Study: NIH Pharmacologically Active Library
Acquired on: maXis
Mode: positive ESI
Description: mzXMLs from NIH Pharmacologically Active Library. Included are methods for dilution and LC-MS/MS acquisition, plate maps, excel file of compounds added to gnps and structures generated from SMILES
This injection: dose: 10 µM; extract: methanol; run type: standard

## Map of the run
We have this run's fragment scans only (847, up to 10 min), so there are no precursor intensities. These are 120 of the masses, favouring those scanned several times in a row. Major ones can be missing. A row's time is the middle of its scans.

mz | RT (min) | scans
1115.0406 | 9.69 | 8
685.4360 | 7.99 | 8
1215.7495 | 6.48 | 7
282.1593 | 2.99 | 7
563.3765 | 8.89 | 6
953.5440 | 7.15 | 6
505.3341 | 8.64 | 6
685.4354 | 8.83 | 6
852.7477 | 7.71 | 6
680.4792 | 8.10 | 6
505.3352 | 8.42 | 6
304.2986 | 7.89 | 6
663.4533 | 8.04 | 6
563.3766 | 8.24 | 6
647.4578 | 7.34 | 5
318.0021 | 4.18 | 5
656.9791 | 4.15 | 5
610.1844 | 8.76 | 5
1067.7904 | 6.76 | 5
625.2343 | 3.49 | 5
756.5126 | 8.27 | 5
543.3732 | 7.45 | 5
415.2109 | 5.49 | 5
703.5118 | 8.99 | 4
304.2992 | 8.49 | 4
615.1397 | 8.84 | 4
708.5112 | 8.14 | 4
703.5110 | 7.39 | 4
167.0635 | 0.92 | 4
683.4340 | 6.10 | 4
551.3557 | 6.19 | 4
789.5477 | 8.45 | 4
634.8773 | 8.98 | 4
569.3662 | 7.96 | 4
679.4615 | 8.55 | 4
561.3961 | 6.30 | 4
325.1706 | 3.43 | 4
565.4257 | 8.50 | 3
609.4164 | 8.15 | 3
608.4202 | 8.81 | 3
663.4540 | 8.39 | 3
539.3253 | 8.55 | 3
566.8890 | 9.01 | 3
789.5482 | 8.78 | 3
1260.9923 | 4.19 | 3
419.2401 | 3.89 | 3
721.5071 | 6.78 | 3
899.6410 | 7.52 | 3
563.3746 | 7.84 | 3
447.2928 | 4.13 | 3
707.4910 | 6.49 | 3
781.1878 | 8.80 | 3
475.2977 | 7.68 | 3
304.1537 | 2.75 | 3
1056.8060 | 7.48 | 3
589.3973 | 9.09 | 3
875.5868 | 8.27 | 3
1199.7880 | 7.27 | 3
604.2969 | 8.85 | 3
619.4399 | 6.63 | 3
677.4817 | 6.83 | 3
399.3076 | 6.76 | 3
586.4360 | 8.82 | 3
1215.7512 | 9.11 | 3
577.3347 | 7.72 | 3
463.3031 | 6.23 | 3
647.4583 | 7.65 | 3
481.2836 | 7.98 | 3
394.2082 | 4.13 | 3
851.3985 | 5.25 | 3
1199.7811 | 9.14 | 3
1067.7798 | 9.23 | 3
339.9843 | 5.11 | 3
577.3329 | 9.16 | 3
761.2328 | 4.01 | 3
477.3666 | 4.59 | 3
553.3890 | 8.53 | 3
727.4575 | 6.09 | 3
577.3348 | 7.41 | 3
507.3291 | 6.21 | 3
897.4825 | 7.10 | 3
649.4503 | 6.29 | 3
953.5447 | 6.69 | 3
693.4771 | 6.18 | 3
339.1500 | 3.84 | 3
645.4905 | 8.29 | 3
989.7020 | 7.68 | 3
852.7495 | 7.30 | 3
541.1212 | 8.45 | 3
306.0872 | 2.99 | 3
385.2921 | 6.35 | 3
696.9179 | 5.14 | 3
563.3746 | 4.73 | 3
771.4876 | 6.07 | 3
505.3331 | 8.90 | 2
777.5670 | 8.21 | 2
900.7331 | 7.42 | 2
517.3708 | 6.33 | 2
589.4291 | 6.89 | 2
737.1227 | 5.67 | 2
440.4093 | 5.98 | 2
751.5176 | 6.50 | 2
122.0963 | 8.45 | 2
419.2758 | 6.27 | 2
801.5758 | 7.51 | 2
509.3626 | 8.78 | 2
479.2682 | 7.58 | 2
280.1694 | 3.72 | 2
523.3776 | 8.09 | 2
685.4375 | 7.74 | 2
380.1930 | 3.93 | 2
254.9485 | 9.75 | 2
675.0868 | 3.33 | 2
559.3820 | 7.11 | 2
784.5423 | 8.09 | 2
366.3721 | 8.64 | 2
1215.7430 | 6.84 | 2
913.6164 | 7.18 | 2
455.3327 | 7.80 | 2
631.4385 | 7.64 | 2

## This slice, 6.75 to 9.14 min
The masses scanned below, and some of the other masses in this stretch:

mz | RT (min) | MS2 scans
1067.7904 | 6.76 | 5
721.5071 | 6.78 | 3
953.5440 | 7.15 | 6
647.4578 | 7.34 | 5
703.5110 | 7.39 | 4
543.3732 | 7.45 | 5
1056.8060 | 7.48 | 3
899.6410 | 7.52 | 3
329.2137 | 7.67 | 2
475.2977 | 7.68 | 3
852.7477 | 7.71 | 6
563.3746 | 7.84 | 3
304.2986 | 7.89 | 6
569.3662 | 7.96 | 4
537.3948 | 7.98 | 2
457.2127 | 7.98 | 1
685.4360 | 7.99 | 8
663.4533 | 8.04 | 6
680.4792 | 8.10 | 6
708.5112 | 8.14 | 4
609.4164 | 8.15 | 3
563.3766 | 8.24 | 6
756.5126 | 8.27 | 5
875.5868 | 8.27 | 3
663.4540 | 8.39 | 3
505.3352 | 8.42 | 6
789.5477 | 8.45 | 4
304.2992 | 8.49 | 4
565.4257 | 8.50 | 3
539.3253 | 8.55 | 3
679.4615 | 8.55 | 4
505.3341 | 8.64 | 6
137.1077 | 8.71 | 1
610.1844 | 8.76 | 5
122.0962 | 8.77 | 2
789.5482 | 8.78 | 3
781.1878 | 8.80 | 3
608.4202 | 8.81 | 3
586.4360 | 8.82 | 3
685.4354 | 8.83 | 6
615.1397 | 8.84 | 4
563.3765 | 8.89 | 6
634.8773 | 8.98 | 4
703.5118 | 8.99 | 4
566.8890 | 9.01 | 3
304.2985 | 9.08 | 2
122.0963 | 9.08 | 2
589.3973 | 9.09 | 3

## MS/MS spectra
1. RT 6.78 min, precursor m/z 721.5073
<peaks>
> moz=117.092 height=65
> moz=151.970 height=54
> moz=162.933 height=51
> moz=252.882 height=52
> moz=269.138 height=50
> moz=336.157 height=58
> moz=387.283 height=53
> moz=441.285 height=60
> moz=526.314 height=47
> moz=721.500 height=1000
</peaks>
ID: Ion formula probably C44H70N2O4P+. This ion alone may not settle the call.

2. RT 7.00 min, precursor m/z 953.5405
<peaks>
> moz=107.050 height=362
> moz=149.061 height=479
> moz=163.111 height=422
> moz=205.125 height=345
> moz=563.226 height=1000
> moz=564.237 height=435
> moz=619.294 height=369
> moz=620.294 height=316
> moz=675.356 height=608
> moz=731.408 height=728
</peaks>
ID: Ion formula probably C57H77O12+.
Annotated peaks:
- m/z 731.408 C44H59O9+
- m/z 675.356 C40H51O9+
- m/z 619.294 C36H43O9+
- m/z 563.226 C32H35O9+
- m/z 163.111 C11H15O+
- m/z 149.061 C9H9O2+
- m/z 107.050 C7H7O+

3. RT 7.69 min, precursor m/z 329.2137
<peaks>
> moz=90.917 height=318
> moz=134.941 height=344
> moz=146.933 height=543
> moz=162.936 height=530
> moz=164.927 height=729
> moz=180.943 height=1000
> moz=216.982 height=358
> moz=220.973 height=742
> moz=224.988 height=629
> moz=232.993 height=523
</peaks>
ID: Ion formula probably C21H29O3+. May be an in-source fragment. Some main peaks are unassigned, so the spectrum may be mixed.

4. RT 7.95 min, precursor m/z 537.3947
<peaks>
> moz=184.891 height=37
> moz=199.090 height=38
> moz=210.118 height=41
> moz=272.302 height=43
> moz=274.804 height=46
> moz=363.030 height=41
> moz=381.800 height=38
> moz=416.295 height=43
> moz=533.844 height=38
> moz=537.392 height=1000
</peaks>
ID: Ion formula probably C30H58NaO4S+. This ion alone may not settle the call.

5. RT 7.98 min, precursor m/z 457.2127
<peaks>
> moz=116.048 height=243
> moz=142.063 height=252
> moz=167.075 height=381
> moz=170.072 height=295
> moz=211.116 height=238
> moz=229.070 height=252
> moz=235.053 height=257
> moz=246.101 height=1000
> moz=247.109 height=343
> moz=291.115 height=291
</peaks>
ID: Ion formula probably C29H25N6+. A better scan would help confirm this. Some main peaks are unassigned, so the spectrum may be mixed.

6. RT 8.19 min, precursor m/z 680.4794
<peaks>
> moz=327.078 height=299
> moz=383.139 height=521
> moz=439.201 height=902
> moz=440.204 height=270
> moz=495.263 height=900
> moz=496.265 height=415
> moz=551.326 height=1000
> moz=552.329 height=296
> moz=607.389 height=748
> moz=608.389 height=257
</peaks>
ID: Ion formula C42H67NO4P+; adduct and structure open.
Annotated peaks:
- m/z 608.389 C37H55NO4P+ (C5H12 lost)
- m/z 607.389 C38H56O4P+ (C4H11N lost)
- m/z 551.326 C34H48O4P+ (C8H19N lost)
- m/z 495.263 C30H40O4P+ (C12H27N lost)
- m/z 439.201 C26H32O4P+
- m/z 383.139 C22H24O4P+

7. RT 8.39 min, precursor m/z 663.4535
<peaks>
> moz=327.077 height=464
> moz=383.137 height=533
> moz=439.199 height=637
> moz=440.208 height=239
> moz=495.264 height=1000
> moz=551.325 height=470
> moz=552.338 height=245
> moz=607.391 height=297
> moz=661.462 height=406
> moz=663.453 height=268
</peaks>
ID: Ion formula C42H64O4P+; adduct and structure open.
Annotated peaks:
- m/z 663.453 C42H64O4P+ (precursor)
- m/z 607.391 C38H56O4P+ (C4H8 lost)
- m/z 551.325 C34H48O4P+ (C8H16 lost)
- m/z 495.264 C30H40O4P+ (C12H24 lost)
- m/z 439.199 C26H32O4P+
- m/z 383.137 C22H24O4P+
Ranked candidates for C42H63O4P [M+H]+:
- Tris(2,4-di-tert-butylphenyl)phosphate, CC(C)(C)c1ccc(OP(=O)(Oc2ccc(C(C)(C)C)cc2C(C)(C)C)Oc2ccc(C(C)(C)C)cc2C(C)(C)C)c(C(C)(C)C)c1, p=0.21
- other, p=0.79

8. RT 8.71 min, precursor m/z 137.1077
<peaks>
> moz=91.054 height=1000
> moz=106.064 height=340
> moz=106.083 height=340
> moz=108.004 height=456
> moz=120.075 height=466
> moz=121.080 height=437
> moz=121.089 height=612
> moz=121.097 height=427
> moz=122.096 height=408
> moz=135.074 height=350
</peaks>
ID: C8H13N2+; most likely C8H12N2 as [M+H]+. No structure assigned.

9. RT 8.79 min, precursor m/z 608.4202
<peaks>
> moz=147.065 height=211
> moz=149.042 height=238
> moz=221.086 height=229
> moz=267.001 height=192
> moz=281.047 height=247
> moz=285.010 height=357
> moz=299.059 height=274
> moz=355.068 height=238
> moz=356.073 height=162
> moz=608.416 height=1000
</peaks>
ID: Likely siloxane background ion. A better scan would help confirm this.

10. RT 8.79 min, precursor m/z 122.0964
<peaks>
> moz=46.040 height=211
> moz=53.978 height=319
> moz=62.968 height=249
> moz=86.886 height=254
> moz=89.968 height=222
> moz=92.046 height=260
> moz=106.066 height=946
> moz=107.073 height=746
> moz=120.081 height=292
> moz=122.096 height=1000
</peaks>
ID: C8H12N+; most likely C8H11N as [M+H]+. No structure assigned.

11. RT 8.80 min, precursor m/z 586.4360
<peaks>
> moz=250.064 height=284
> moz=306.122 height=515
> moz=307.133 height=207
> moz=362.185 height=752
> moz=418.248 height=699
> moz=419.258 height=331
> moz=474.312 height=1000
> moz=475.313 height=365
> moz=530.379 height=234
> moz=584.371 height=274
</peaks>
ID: Ion formula probably C36H61NO3P+. A better scan would help confirm this.

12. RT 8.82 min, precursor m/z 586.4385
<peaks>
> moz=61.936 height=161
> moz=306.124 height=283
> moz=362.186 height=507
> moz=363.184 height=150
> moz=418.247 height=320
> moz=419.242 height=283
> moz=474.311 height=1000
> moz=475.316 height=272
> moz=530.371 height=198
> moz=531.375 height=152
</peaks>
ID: Ion formula probably C36H61NO3P+. A better scan would help confirm this.

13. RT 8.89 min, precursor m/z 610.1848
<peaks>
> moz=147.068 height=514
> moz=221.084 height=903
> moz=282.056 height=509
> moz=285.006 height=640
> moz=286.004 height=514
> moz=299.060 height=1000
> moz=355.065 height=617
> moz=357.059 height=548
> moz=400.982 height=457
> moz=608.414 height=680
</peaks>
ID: Likely siloxane background ion. A better scan would help confirm this.

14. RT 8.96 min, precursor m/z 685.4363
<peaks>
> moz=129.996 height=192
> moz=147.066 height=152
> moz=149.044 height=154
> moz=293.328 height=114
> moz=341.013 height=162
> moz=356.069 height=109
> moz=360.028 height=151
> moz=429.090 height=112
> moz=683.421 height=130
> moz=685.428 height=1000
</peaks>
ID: Ion formula probably C42H63NaO4P+. This ion alone may not settle the call.

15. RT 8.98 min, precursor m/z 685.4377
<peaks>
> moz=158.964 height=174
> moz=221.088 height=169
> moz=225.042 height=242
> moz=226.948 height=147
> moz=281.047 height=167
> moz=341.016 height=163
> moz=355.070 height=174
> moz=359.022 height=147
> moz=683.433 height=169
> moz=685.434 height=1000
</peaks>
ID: Ion formula probably C42H63NaO4P+. This ion alone may not settle the call.

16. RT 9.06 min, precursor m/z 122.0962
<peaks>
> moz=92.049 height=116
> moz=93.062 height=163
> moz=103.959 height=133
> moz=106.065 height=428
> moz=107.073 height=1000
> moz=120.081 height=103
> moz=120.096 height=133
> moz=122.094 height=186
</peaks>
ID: C8H12N+; most likely C8H11N as [M+H]+. No structure assigned.
Annotated peaks:
- m/z 106.065 C7H8N+ (CH4 lost)
- m/z 92.049 C6H6N+ (C2H6 lost)
Ranked candidates for C8H11N [M+H]+:
- N,N-Dimethylaniline, CN(C)c1ccccc1, p=0.35
- 2,4,6-Trimethylpyridine, Cc1cc(C)nc(C)c1, p=0.11
- other, p=0.54

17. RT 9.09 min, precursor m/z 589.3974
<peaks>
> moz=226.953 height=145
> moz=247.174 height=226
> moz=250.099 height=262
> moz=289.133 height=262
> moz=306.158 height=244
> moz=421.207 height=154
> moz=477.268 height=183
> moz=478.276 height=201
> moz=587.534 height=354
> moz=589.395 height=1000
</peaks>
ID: Ion formula probably C33H57N4OS2+.
Annotated peaks:
- m/z 589.395 C33H57N4OS2+ (precursor)
- m/z 477.268 C25H41N4OS2+ (C8H16 lost)
- m/z 421.207 C21H33N4OS2+ (C12H24 lost)
- m/z 306.158 C19H20N3O+
Ranked candidates for C33H56N4OS2 [M+H]+:
- CCCCCCCCSc1nc(Nc2cc(C(C)(C)C)c(O)c(C(C)(C)C)c2)nc(SCCCCCCCC)n1, p=0.48
- other, p=0.52

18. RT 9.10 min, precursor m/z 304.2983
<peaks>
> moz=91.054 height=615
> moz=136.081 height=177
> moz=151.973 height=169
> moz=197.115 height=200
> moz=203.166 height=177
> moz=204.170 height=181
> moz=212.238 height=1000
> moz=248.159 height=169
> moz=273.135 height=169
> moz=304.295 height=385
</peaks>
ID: Ion formula C21H38N+; adduct and structure open. Some main peaks are unassigned, so the spectrum may be mixed.

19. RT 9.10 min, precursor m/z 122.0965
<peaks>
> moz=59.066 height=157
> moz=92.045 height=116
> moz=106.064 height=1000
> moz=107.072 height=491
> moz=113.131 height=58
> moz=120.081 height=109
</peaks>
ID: C8H12N+; most likely C8H11N as [M+H]+. No structure assigned. Likely class: Pyridines and derivatives.
Annotated peaks:
- m/z 106.064 C7H8N+ (CH4 lost)
Ranked candidates for C8H11N [M+H]+:
- 2,4,6-Trimethylpyridine, Cc1cc(C)nc(C)c1, p=0.38
- 2,3,6-trimethylpyridine, Cc1ccc(C)c(C)n1, p=0.04
- other, p=0.58

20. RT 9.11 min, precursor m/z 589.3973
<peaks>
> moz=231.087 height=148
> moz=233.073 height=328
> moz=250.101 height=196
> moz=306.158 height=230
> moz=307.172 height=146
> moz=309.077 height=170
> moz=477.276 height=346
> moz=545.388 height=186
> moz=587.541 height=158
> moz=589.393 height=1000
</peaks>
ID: C33H57N4OS2+; most likely C33H56N4OS2 as [M+H]+. No structure assigned.

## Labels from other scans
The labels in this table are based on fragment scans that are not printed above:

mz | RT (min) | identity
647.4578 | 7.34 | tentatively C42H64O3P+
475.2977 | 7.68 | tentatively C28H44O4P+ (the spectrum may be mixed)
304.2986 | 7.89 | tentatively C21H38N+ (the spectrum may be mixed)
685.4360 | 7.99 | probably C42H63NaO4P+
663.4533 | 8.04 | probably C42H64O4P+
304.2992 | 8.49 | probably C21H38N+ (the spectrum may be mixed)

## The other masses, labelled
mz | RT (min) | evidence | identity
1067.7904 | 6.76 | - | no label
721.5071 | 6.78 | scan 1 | tentatively C44H70N2O4P+
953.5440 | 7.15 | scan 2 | tentatively C57H77O12+
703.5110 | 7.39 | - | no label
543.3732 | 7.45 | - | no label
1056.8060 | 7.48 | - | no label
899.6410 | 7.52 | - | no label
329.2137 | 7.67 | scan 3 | tentatively C21H29O3+ (the spectrum may be mixed)
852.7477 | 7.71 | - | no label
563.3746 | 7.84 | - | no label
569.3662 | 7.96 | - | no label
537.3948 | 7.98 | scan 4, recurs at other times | tentatively C30H58NaO4S+ (perhaps background, or a peak's tail)
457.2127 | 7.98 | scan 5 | tentatively C29H25N6+ (the spectrum may be mixed)
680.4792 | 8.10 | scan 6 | C42H67NO4P+
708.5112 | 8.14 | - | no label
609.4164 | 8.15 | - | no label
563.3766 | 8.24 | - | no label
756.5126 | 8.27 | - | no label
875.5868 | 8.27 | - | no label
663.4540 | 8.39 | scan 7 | C42H64O4P+
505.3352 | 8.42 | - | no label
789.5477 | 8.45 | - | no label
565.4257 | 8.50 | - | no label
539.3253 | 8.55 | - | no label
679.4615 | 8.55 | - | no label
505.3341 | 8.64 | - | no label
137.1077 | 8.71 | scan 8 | probably C8H12N2 [M+H]+
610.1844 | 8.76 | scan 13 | probably a siloxane background ion
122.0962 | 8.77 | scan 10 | probably C8H11N [M+H]+
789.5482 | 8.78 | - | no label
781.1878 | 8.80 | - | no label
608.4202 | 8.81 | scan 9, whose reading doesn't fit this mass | no label
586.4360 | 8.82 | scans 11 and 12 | tentatively C36H61NO3P+
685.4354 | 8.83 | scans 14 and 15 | tentatively C42H63NaO4P+
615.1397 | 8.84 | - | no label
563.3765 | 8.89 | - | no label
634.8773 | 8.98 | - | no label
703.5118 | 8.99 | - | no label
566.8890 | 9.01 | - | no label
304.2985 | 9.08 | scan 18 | probably C21H38N+ (the spectrum may be mixed)
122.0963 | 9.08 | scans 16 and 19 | probably C8H11N [M+H]+
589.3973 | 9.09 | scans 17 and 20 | probably C33H56N4OS2 [M+H]+